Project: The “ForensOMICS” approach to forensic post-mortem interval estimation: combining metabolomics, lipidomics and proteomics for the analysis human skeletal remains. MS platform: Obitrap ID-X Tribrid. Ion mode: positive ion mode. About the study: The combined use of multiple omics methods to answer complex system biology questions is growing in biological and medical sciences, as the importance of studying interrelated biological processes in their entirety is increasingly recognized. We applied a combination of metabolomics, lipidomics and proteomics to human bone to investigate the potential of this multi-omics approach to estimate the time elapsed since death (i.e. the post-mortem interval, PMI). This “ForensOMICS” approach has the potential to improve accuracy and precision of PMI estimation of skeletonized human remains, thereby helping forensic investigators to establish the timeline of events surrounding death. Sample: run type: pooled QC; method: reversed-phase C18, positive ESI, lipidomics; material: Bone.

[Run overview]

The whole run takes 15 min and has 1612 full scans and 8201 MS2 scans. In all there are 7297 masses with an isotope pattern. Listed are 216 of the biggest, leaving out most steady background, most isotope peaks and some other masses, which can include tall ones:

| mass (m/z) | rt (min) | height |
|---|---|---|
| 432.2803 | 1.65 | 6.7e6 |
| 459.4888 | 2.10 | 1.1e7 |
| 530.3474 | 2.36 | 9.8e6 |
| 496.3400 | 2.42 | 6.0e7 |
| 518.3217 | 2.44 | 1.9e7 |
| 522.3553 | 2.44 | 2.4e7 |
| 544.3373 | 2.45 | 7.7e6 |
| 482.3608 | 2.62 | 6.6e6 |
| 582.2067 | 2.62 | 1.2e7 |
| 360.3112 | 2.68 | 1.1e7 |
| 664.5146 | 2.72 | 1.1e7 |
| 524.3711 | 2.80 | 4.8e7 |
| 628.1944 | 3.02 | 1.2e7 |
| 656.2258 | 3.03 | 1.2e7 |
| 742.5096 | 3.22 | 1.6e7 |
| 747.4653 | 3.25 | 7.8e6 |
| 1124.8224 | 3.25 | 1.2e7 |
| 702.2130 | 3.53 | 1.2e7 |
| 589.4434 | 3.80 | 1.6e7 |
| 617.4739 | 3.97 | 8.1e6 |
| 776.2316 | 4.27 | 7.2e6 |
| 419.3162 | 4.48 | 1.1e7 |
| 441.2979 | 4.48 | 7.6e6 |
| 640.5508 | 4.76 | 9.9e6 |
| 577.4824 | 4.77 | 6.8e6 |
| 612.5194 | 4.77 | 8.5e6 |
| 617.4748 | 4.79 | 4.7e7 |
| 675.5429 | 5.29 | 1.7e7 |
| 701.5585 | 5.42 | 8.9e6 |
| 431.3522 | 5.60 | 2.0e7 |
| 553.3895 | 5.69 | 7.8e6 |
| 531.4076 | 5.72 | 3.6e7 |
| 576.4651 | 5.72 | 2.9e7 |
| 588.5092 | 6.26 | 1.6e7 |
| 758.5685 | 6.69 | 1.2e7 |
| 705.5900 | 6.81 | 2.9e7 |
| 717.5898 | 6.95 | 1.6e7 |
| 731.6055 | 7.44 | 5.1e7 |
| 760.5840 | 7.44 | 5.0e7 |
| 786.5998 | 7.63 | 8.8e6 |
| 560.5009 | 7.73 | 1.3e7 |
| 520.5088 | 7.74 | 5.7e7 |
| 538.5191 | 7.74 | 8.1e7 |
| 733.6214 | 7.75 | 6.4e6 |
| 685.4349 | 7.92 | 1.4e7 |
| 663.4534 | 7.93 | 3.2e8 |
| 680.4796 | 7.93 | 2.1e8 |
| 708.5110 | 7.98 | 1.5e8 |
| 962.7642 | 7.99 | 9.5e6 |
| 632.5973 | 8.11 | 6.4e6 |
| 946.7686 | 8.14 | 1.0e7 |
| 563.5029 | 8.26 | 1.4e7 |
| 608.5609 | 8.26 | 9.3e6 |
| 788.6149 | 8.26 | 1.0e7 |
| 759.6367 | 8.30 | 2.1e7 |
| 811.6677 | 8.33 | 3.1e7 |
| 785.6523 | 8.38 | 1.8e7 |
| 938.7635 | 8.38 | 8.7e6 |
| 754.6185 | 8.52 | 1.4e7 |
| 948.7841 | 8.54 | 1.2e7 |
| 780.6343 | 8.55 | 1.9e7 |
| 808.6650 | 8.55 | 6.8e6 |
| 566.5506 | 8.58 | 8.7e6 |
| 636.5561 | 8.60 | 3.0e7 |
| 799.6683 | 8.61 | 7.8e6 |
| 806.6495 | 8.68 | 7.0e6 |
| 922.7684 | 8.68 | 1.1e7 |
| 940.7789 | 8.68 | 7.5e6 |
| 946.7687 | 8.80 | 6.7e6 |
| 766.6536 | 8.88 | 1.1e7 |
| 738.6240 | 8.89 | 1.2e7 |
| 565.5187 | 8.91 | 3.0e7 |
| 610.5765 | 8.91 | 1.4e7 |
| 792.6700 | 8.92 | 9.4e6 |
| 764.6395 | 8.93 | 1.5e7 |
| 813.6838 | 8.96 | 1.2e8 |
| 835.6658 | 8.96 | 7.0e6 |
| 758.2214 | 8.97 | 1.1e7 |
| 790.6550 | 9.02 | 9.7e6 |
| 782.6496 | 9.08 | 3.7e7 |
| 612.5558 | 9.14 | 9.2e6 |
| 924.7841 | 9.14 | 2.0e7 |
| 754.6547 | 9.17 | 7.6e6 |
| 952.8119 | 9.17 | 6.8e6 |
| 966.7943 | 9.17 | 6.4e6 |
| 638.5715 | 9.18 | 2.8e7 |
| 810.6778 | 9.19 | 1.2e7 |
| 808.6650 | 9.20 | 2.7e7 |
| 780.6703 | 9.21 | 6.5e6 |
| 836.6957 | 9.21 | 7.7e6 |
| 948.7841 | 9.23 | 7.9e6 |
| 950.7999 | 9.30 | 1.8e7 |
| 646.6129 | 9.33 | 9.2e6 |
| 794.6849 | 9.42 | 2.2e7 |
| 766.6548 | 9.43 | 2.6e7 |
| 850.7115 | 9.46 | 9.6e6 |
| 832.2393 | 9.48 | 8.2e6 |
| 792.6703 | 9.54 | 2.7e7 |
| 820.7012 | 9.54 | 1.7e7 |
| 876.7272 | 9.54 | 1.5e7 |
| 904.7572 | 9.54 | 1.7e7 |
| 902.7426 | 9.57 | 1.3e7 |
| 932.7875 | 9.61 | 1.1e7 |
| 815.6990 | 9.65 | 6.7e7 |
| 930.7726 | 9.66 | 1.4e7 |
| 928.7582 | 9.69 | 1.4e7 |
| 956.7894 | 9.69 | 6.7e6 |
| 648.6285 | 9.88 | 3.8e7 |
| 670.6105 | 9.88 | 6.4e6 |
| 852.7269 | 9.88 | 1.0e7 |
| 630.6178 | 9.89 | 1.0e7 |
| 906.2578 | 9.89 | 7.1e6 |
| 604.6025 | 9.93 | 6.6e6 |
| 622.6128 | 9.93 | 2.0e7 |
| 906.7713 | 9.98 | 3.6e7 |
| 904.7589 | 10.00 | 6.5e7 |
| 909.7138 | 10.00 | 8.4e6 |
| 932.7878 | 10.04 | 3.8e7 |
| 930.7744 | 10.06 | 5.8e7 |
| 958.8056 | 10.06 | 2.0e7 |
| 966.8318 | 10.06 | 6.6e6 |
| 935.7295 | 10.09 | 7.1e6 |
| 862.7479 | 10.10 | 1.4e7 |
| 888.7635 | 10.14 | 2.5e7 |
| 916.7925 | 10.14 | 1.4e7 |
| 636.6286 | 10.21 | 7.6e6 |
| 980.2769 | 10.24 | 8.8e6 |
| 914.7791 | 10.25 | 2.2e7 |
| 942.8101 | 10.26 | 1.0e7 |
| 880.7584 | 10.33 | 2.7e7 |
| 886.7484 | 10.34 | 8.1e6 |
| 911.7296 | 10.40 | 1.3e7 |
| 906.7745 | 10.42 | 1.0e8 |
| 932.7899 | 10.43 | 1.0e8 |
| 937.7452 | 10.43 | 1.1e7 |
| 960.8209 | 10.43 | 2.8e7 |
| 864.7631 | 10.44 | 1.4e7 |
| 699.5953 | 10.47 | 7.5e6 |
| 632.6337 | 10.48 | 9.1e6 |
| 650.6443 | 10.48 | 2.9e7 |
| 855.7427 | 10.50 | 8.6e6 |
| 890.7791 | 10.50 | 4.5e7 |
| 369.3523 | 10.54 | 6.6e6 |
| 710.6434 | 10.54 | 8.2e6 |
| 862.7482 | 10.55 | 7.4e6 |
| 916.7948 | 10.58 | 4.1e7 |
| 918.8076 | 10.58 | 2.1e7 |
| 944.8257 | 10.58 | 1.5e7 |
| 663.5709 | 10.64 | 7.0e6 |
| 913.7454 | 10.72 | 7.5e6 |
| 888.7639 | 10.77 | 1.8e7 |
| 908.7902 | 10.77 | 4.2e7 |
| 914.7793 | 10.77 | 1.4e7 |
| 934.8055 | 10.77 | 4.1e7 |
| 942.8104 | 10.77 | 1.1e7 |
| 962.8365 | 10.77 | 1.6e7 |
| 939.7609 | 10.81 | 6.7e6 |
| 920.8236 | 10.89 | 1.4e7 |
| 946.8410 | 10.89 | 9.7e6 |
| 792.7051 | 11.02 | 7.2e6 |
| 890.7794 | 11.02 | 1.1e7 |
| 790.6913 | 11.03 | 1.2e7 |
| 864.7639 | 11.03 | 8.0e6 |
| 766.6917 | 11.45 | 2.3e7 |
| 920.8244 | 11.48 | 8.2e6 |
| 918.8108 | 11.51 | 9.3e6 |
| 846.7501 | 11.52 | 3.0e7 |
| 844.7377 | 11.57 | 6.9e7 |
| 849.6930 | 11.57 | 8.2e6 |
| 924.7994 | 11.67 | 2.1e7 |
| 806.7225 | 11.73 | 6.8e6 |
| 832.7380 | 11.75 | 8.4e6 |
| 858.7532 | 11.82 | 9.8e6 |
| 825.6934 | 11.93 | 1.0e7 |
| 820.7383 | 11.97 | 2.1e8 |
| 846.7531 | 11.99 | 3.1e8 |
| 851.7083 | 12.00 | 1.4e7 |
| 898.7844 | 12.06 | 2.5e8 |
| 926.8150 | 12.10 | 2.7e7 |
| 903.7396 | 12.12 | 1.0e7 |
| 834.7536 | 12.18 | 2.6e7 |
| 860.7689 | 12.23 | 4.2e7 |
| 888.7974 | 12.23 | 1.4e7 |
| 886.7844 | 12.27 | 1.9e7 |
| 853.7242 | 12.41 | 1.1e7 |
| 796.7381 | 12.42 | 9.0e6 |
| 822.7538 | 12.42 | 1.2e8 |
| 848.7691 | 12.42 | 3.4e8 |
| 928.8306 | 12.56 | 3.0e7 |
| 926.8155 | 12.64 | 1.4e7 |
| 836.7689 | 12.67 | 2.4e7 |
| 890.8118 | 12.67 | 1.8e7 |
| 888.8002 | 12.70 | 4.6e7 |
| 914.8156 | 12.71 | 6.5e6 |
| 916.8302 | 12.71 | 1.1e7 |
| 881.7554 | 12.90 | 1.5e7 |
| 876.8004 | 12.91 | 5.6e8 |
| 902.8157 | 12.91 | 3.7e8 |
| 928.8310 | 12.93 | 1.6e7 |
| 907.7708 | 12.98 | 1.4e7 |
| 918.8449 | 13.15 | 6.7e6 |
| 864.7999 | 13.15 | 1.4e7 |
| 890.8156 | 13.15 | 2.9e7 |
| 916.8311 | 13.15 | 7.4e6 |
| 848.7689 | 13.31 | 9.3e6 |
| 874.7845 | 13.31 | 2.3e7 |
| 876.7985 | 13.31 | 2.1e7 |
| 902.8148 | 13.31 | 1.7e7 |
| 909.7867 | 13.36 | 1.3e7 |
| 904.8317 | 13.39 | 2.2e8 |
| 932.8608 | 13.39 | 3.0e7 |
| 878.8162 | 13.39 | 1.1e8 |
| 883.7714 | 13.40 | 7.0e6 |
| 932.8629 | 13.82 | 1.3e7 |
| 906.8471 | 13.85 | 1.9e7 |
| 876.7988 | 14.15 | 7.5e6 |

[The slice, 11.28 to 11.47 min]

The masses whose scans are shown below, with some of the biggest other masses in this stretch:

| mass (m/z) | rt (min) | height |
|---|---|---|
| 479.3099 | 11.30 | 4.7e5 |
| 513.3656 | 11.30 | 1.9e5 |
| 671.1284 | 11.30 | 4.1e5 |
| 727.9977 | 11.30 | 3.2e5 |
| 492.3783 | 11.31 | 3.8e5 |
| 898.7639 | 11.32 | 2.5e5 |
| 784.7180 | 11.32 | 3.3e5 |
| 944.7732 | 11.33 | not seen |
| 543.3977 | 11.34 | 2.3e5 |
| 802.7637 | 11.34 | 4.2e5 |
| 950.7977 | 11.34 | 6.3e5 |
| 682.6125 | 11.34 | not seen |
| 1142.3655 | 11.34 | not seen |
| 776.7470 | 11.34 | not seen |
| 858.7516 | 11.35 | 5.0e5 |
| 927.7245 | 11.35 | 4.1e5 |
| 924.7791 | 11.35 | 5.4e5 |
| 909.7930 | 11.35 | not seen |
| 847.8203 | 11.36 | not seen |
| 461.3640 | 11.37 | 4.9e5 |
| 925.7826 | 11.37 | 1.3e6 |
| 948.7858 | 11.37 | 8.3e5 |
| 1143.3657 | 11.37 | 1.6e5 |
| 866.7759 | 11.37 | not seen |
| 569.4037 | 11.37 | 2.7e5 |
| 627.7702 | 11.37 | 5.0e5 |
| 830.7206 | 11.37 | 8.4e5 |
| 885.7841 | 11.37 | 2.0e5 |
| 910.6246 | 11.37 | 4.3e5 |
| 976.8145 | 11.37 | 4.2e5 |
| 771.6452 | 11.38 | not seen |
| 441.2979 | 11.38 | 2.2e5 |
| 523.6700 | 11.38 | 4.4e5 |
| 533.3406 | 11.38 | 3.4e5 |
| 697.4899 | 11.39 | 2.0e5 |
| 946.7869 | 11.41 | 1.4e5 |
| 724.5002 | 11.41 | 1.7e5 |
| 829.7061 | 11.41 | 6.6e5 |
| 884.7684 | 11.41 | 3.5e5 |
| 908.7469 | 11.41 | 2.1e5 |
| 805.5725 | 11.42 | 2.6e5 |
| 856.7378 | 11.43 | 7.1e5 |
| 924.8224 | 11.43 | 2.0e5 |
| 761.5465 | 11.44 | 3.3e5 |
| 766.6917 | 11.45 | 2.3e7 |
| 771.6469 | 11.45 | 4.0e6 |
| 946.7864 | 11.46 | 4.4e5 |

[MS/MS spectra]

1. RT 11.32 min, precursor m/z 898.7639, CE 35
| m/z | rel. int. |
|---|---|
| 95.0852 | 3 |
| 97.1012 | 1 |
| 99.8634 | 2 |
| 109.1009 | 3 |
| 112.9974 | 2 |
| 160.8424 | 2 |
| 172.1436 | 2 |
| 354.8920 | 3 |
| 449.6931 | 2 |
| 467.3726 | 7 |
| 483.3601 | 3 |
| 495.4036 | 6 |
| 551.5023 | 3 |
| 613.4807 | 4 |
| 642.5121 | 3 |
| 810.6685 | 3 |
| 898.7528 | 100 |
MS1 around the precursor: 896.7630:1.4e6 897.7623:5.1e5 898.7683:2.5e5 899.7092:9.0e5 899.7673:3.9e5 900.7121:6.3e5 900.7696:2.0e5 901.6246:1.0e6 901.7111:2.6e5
Fragments with one fitting formula: 172.1436 C8H18N3O+, 109.1009 C8H13+, 97.1012 C7H13+, 95.0852 C7H11+.

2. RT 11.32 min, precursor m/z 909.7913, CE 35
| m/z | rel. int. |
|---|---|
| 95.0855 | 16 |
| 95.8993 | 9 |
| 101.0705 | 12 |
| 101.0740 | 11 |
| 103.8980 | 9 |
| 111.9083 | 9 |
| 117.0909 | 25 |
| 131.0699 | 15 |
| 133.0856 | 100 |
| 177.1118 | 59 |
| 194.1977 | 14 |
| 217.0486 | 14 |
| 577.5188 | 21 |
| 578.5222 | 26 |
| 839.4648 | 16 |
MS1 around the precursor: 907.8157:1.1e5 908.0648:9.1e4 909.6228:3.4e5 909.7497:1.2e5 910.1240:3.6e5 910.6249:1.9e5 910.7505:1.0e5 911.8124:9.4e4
Tentative composition C59H105O6+.
Peak formulas, by exact mass:
  m/z 95.0855 C7H11+
  m/z 117.0909 C6H13O2+
  m/z 131.0699 C6H11O3+
  m/z 217.0486 C12H9O4+
  m/z 577.5188 C37H69O4+

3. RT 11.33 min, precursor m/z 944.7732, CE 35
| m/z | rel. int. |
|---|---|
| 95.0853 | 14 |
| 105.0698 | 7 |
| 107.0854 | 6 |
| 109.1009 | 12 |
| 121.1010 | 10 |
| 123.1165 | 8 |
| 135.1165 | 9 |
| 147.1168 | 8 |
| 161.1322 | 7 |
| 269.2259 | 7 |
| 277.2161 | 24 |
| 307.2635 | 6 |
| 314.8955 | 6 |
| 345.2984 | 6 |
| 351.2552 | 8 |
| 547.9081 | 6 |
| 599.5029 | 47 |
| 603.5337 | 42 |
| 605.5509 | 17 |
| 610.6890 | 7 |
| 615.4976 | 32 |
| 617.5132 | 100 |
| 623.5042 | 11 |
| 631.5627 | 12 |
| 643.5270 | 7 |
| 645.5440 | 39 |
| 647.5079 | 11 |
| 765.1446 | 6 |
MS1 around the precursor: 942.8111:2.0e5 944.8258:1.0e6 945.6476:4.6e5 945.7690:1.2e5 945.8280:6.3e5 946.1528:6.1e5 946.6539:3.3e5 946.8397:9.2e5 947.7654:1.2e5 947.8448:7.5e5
Ion C61H102NO6+, likely [M+NH4]+ of C61H98O6; structure open. Class: Glycerolipids. A better scan would help confirm this.
Peak formulas, by exact mass:
  m/z 95.0853 C7H11+
  m/z 105.0698 C8H9+
  m/z 107.0854 C8H11+
  m/z 109.1009 C8H13+
  m/z 121.1010 C9H13+
  m/z 123.1165 C9H15+
  m/z 135.1165 C10H15+
  m/z 147.1168 C11H15+
  m/z 161.1322 C12H17+
  m/z 269.2259 C20H29+
  m/z 277.2161 C18H29O2+
  m/z 307.2635 C20H35O2+
  m/z 345.2984 C20H41O4+
  m/z 599.5029 C39H67O4+
  m/z 603.5337 C39H71O4+
  m/z 605.5509 C39H73O4+
  m/z 615.4976 C39H67O5+
  m/z 617.5132 C39H69O5+
  m/z 631.5627 C41H75O4+
  m/z 643.5270 C41H71O5+
  m/z 645.5440 C41H73O5+
  m/z 647.5079 C39H69NO6+•

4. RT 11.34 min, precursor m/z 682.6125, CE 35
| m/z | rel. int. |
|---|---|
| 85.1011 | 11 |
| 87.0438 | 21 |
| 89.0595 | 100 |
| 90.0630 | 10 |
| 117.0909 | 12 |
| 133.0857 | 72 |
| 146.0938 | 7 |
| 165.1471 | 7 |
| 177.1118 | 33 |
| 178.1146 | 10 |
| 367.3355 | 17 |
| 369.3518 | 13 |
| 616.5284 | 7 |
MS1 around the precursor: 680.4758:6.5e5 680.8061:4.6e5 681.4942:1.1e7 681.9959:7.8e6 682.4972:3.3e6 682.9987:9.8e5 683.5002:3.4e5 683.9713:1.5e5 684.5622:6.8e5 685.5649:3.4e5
Tentatively the lipid CE 18:2;O (C45H76O3, [M+NH4]+). A better scan would help confirm this.
Peak formulas, by exact mass:
  m/z 85.1011 C6H13+
  m/z 87.0438 C4H7O2+
  m/z 117.0909 C6H13O2+
  m/z 367.3355 C27H43+
  m/z 369.3518 C27H45+

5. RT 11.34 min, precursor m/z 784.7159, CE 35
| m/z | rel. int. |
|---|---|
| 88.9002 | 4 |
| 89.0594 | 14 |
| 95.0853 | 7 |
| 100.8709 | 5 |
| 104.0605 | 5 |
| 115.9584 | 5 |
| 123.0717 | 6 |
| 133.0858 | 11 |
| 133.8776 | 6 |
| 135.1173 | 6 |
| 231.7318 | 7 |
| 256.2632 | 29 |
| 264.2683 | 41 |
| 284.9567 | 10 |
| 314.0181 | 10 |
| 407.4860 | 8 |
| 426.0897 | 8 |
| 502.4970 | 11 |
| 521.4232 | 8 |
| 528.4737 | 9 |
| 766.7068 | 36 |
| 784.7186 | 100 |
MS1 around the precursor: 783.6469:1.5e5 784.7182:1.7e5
Tentative composition C51H94NO4+.
Peak formulas, by exact mass:
  m/z 95.0853 C7H11+
  m/z 135.1173 C10H15+
  m/z 256.2632 C16H34NO+
  m/z 264.2683 C18H34N+
  m/z 502.4970 C34H64NO+
  m/z 766.7068 C51H92NO3+ loss of H2O
  m/z 784.7186 precursor

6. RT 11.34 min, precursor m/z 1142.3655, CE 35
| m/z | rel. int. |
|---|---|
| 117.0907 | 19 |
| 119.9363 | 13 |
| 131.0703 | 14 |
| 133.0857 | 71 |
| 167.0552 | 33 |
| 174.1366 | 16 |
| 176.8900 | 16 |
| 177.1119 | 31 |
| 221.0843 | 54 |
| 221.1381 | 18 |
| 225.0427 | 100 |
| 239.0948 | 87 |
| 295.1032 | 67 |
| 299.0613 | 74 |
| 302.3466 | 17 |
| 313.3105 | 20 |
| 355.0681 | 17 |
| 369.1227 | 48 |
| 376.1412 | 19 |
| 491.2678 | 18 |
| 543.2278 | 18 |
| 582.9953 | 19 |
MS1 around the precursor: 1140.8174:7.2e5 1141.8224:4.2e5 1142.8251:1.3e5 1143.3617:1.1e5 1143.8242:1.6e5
Likely siloxane background ion. A better scan would help confirm this.

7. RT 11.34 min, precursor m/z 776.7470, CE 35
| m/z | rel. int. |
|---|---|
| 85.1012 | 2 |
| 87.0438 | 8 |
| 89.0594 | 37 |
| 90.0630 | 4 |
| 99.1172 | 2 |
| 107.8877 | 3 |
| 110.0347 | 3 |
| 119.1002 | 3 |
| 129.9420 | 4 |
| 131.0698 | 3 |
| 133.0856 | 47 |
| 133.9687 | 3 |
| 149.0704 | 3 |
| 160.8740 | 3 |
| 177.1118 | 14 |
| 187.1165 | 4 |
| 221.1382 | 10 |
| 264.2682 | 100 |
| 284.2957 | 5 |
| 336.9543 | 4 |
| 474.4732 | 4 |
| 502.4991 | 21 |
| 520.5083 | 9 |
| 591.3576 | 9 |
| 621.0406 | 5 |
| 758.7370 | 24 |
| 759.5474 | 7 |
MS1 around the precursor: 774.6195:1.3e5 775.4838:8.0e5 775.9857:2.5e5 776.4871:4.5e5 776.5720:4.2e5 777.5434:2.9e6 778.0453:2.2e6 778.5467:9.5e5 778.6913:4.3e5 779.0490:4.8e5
Tentatively CCCCCCCCCCCCCC=CC(O)C(COC(=O)CCCCCCCCCCCCCCC)NC(=O)CCCCCCCCCCCCCCC or a related isomer (C50H97NO4, [M+H]+). Class: Fatty Acyls.
Peak formulas, by exact mass:
  m/z 87.0438 C4H7O2+
  m/z 264.2682 C18H34N+
  m/z 502.4991 C34H64NO+
  m/z 520.5083 C34H66NO2+
  m/z 758.7370 C50H96NO3+ loss of H2O

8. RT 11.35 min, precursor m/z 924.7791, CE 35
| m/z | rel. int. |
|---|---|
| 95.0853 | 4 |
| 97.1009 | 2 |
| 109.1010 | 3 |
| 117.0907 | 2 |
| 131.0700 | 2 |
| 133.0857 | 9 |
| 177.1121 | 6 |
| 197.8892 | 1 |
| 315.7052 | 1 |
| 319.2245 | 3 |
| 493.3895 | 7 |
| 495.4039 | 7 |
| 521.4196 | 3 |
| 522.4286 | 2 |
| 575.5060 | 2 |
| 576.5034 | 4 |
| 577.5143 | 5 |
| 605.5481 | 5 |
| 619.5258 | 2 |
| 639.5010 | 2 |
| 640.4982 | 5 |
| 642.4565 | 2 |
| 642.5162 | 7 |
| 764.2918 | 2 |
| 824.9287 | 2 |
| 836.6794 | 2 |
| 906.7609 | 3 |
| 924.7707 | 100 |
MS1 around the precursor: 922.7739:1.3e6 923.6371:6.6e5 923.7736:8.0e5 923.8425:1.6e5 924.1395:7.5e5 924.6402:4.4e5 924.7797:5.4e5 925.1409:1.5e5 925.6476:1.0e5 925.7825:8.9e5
Fragments with one fitting formula: 131.0700 C6H11O3+, 117.0907 C6H13O2+, 109.1010 C8H13+, 97.1009 C7H13+, 95.0853 C7H11+. The spectrum may be mixed.

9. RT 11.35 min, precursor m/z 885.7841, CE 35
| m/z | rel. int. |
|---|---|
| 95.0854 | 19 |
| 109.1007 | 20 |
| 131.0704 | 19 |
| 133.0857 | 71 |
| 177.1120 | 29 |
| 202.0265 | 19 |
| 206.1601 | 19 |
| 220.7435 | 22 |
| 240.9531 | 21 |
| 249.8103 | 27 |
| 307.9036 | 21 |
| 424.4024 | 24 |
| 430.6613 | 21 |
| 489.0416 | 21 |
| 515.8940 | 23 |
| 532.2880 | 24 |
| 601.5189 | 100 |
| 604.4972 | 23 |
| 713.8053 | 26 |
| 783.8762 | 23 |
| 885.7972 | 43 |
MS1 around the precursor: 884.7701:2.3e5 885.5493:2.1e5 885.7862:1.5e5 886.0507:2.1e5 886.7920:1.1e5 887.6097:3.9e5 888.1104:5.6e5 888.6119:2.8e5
Fragments with one fitting formula: 131.0704 C6H11O3+, 109.1007 C8H13+, 95.0854 C7H11+. The spectrum may be mixed.

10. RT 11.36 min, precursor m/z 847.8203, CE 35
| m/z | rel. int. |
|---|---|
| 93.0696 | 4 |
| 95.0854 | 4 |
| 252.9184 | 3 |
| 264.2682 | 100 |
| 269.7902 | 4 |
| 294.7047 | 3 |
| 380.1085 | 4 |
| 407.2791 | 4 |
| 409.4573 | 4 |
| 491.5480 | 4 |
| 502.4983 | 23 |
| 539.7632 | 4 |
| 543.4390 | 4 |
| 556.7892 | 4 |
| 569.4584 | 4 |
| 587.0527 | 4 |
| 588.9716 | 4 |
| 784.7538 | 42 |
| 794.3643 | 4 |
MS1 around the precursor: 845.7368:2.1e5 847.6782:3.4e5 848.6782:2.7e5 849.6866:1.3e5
Tentative composition C54H107N2O4+.
Candidates for C54H103NO4 [M+NH4]+, with the chance of each:
  CCCCCCCCC=CCCCCCCCCCC(=O)OCC(NC(=O)CCCCCCCCCCCCCCC)C(O)C=CCCCCCCCCCCCCC (in silico): 0.18
  something else: 0.82
Peak formulas, by exact mass:
  m/z 95.0854 C7H11+
  m/z 264.2682 C18H34N+
  m/z 502.4983 C34H64NO+
  m/z 784.7538 C52H98NO3+

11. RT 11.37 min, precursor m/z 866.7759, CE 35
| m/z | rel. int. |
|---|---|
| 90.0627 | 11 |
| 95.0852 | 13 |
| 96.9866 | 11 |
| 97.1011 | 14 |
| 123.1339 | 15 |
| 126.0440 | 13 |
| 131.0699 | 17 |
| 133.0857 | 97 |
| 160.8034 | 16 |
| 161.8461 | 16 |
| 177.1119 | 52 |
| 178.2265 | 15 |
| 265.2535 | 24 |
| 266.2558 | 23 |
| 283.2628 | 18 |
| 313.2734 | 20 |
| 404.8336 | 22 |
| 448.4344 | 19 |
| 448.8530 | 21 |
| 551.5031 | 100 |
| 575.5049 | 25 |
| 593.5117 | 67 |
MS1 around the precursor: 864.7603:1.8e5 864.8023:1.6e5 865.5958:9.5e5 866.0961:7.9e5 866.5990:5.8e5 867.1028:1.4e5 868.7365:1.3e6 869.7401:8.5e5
Tentative composition C53H104NO7+.
Peak formulas, by exact mass:
  m/z 95.0852 C7H11+
  m/z 97.1011 C7H13+
  m/z 131.0699 C6H11O3+
  m/z 283.2628 C18H35O2+
  m/z 313.2734 C19H37O3+
  m/z 551.5031 C35H67O4+
  m/z 593.5117 C37H69O5+

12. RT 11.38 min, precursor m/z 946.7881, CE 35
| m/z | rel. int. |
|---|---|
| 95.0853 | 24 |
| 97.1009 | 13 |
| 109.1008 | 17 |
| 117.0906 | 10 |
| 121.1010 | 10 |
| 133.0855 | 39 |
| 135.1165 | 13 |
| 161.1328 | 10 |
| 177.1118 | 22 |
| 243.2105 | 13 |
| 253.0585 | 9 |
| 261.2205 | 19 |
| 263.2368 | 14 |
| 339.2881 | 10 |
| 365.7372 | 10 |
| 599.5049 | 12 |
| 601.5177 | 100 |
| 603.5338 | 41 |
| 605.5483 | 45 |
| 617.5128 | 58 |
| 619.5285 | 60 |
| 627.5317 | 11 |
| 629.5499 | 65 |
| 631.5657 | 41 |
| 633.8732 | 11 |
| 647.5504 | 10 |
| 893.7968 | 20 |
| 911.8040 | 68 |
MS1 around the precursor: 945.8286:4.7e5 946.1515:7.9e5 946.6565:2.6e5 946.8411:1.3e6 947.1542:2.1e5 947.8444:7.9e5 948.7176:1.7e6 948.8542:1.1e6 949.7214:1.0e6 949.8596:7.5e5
Tentative composition C61H104NO6+.
Peak formulas, by exact mass:
  m/z 95.0853 C7H11+
  m/z 97.1009 C7H13+
  m/z 109.1008 C8H13+
  m/z 117.0906 C6H13O2+
  m/z 121.1010 C9H13+
  m/z 135.1165 C10H15+
  m/z 161.1328 C12H17+
  m/z 243.2105 C18H27+
  m/z 261.2205 C18H29O+
  m/z 263.2368 C18H31O+
  m/z 339.2881 C21H39O3+
  m/z 599.5049 C42H65NO+•
  m/z 601.5177 C39H69O4+
  m/z 603.5338 C39H71O4+
  m/z 605.5483 C39H73O4+
  m/z 617.5128 C39H69O5+
  m/z 619.5285 C39H71O5+
  m/z 627.5317 C41H71O4+
  m/z 629.5499 C41H73O4+
  m/z 631.5657 C41H75O4+

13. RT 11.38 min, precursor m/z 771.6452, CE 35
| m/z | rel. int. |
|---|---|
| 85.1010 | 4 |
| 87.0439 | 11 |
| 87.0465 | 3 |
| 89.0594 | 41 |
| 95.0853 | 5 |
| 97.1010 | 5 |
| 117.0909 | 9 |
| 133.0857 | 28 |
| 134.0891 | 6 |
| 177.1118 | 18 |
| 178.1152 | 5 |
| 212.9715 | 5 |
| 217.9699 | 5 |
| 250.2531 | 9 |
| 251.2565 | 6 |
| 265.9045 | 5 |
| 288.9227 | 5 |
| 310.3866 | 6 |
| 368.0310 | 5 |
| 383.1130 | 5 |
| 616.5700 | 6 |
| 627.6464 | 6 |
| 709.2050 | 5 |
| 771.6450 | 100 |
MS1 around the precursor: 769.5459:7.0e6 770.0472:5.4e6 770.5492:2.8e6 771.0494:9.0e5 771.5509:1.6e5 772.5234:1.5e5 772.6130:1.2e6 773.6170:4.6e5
Ion C47H88NaO6+, likely [M+Na]+ of C47H88O6; structure open. Class: Glycerolipids. A better scan would help confirm this.
Peak formulas, by exact mass:
  m/z 85.1010 C6H13+
  m/z 87.0439 C4H7O2+
  m/z 95.0853 C7H11+
  m/z 97.1010 C7H13+
  m/z 117.0909 C6H13O2+
  m/z 771.6450 precursor

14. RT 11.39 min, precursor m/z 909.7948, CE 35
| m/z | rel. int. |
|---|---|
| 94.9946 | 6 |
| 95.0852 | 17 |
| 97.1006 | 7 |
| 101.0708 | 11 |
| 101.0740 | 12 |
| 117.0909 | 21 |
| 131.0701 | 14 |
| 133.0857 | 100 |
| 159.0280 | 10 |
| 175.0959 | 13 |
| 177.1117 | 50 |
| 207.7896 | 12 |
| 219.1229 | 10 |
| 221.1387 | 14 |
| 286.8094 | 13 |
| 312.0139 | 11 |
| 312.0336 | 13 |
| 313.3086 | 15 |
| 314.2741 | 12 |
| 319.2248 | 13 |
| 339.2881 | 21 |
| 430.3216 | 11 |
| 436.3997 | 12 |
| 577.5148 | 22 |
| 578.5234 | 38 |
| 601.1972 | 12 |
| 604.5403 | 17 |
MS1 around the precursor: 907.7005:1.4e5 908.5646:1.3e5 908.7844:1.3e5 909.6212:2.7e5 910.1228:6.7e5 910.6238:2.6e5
Fragments with one fitting formula: 131.0701 C6H11O3+, 117.0909 C6H13O2+, 101.0708 C4H9N2O+, 97.1006 C7H13+, 95.0852 C7H11+.

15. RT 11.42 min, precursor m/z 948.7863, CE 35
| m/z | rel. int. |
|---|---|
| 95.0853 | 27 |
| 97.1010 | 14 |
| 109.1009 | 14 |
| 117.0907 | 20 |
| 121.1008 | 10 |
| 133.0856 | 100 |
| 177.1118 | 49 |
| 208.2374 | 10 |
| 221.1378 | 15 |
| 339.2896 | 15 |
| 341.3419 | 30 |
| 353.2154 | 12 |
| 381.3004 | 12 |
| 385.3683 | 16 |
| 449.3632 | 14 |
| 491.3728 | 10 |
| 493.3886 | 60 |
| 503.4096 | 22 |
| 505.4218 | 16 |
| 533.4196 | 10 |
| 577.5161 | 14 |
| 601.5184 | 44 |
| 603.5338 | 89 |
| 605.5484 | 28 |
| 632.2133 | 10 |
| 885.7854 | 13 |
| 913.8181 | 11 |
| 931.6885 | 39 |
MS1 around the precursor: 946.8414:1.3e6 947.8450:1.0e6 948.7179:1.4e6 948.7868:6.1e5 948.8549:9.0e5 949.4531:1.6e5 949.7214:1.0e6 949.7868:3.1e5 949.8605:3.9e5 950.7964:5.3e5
Fragments with one fitting formula: 121.1008 C9H13+, 117.0907 C6H13O2+, 109.1009 C8H13+, 97.1010 C7H13+, 95.0853 C7H11+. The spectrum may be mixed.

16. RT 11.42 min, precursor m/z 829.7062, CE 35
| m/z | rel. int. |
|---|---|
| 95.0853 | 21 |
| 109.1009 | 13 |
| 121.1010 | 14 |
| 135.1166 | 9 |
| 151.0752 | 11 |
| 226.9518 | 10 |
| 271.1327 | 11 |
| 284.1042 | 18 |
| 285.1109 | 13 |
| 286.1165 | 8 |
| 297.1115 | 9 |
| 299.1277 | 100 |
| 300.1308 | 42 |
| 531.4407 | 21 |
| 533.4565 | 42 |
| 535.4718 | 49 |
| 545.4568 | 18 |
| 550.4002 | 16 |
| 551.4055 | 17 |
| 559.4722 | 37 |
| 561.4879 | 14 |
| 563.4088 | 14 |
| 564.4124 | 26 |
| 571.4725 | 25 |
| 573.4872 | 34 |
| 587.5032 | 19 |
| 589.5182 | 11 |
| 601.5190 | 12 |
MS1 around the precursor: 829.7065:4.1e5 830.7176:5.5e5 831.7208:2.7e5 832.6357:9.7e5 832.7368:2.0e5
Fragments with one fitting formula: 135.1166 C10H15+, 121.1010 C9H13+, 109.1009 C8H13+, 95.0853 C7H11+.

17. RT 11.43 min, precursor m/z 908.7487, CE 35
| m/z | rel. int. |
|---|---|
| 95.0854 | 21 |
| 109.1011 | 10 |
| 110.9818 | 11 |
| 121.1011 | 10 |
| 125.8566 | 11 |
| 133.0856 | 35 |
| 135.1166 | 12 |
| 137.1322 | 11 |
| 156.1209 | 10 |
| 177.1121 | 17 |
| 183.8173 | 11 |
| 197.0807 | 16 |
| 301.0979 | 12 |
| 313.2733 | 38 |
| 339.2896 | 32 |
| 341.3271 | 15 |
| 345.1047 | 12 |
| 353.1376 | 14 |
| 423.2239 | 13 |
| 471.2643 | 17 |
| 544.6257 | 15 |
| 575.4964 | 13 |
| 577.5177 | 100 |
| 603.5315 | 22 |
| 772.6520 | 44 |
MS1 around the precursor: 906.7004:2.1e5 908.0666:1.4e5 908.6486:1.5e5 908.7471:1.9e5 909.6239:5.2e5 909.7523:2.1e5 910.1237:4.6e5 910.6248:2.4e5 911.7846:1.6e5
Fragments with one fitting formula: 137.1322 C10H17+, 135.1166 C10H15+, 121.1011 C9H13+, 109.1011 C8H13+, 95.0854 C7H11+.

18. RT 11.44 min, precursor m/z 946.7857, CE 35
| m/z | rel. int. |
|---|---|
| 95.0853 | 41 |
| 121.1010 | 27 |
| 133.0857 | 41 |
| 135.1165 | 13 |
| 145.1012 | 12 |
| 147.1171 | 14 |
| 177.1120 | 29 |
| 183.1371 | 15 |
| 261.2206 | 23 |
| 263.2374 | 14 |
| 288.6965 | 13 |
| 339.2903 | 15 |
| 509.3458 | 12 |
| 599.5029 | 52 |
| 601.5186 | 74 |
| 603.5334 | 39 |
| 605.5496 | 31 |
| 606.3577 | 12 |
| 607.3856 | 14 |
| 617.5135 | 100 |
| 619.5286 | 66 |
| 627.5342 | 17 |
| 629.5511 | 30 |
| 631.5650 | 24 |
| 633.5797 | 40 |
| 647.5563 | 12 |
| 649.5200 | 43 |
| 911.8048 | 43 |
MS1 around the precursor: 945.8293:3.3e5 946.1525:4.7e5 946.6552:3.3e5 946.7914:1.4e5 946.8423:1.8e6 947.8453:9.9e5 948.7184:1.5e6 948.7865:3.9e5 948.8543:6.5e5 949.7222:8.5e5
Tentative composition C61H104NO6+. The spectrum may be mixed.
Peak formulas, by exact mass:
  m/z 95.0853 C7H11+
  m/z 121.1010 C9H13+
  m/z 135.1165 C10H15+
  m/z 145.1012 C11H13+
  m/z 147.1171 C11H15+
  m/z 183.1371 C11H19O2+
  m/z 261.2206 C18H29O+
  m/z 263.2374 C18H31O+
  m/z 339.2903 C24H37N+•
  m/z 599.5029 C39H67O4+
  m/z 601.5186 C39H69O4+
  m/z 603.5334 C39H71O4+
  m/z 605.5496 C39H73O4+
  m/z 617.5135 C39H69O5+
  m/z 619.5286 C39H71O5+
  m/z 627.5342 C41H71O4+
  m/z 631.5650 C41H75O4+
  m/z 633.5797 C41H77O4+
  m/z 649.5200 C43H69O4+

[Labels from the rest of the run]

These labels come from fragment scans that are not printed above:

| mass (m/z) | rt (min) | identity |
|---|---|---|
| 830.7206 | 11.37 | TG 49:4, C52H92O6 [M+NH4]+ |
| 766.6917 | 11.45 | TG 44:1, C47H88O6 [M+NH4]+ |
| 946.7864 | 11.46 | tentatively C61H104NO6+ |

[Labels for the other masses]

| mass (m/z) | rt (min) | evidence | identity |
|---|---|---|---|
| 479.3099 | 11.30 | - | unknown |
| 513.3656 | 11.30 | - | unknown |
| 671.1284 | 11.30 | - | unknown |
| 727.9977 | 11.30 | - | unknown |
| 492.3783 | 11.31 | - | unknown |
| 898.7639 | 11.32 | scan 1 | unknown |
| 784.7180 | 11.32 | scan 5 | tentatively C51H94NO4+ |
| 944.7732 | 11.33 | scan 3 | probably C61H98O6 [M+NH4]+ (not in the survey scan, so doubtful) |
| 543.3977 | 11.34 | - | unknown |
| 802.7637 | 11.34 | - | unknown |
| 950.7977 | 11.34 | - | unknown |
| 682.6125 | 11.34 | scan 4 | tentatively CE 18:2;O, C45H76O3 [M+NH4]+ (not in the survey scan, so doubtful) |
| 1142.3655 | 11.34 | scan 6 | probably a siloxane background ion (not in the survey scan, so doubtful) |
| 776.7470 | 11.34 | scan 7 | tentatively CCCCCCCCCCCCCC=CC(O)C(COC(=O)CCCCCCCCCCCCCCC)NC(=O)CCCCCCCCCCCCCCC or an isomer, C50H97NO4 [M+H]+ (not in the survey scan, so doubtful) |
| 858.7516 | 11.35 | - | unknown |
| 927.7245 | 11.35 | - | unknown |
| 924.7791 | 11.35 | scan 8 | unknown |
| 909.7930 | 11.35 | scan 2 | tentatively C59H105O6+ (not in the survey scan, so doubtful) |
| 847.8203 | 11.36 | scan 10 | tentatively C54H107N2O4+ (not in the survey scan, so doubtful) |
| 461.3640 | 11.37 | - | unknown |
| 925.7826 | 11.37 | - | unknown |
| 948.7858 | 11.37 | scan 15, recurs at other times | unknown (perhaps background, or a peak's tail) |
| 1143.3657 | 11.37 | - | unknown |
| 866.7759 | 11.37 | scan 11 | tentatively C53H104NO7+ (not in the survey scan, so doubtful) |
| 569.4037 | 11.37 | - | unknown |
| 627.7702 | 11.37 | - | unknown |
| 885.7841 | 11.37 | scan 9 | unknown |
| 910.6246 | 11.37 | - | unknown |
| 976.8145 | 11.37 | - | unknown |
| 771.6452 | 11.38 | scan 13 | probably C47H88O6 [M+Na]+ (not in the survey scan, so doubtful) |
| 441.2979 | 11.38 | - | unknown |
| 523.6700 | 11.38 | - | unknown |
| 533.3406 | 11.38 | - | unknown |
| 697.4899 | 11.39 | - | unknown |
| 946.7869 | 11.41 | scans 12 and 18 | tentatively C61H104NO6+ |
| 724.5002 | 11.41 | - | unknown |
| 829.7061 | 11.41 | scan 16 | unknown |
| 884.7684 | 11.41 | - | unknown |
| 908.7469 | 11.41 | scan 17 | unknown |
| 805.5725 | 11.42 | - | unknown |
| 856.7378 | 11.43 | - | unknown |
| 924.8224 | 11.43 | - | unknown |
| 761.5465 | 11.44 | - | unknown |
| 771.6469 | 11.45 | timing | probably [M+Na]+ of the molecule that gives 766.6917 (TG 44:1) |

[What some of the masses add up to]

- At 11.45 min, 2 masses probably come from one molecule, TG 44:1 (C47H88O6): 766.6917 [M+NH4]+ and 771.6469 [M+Na]+.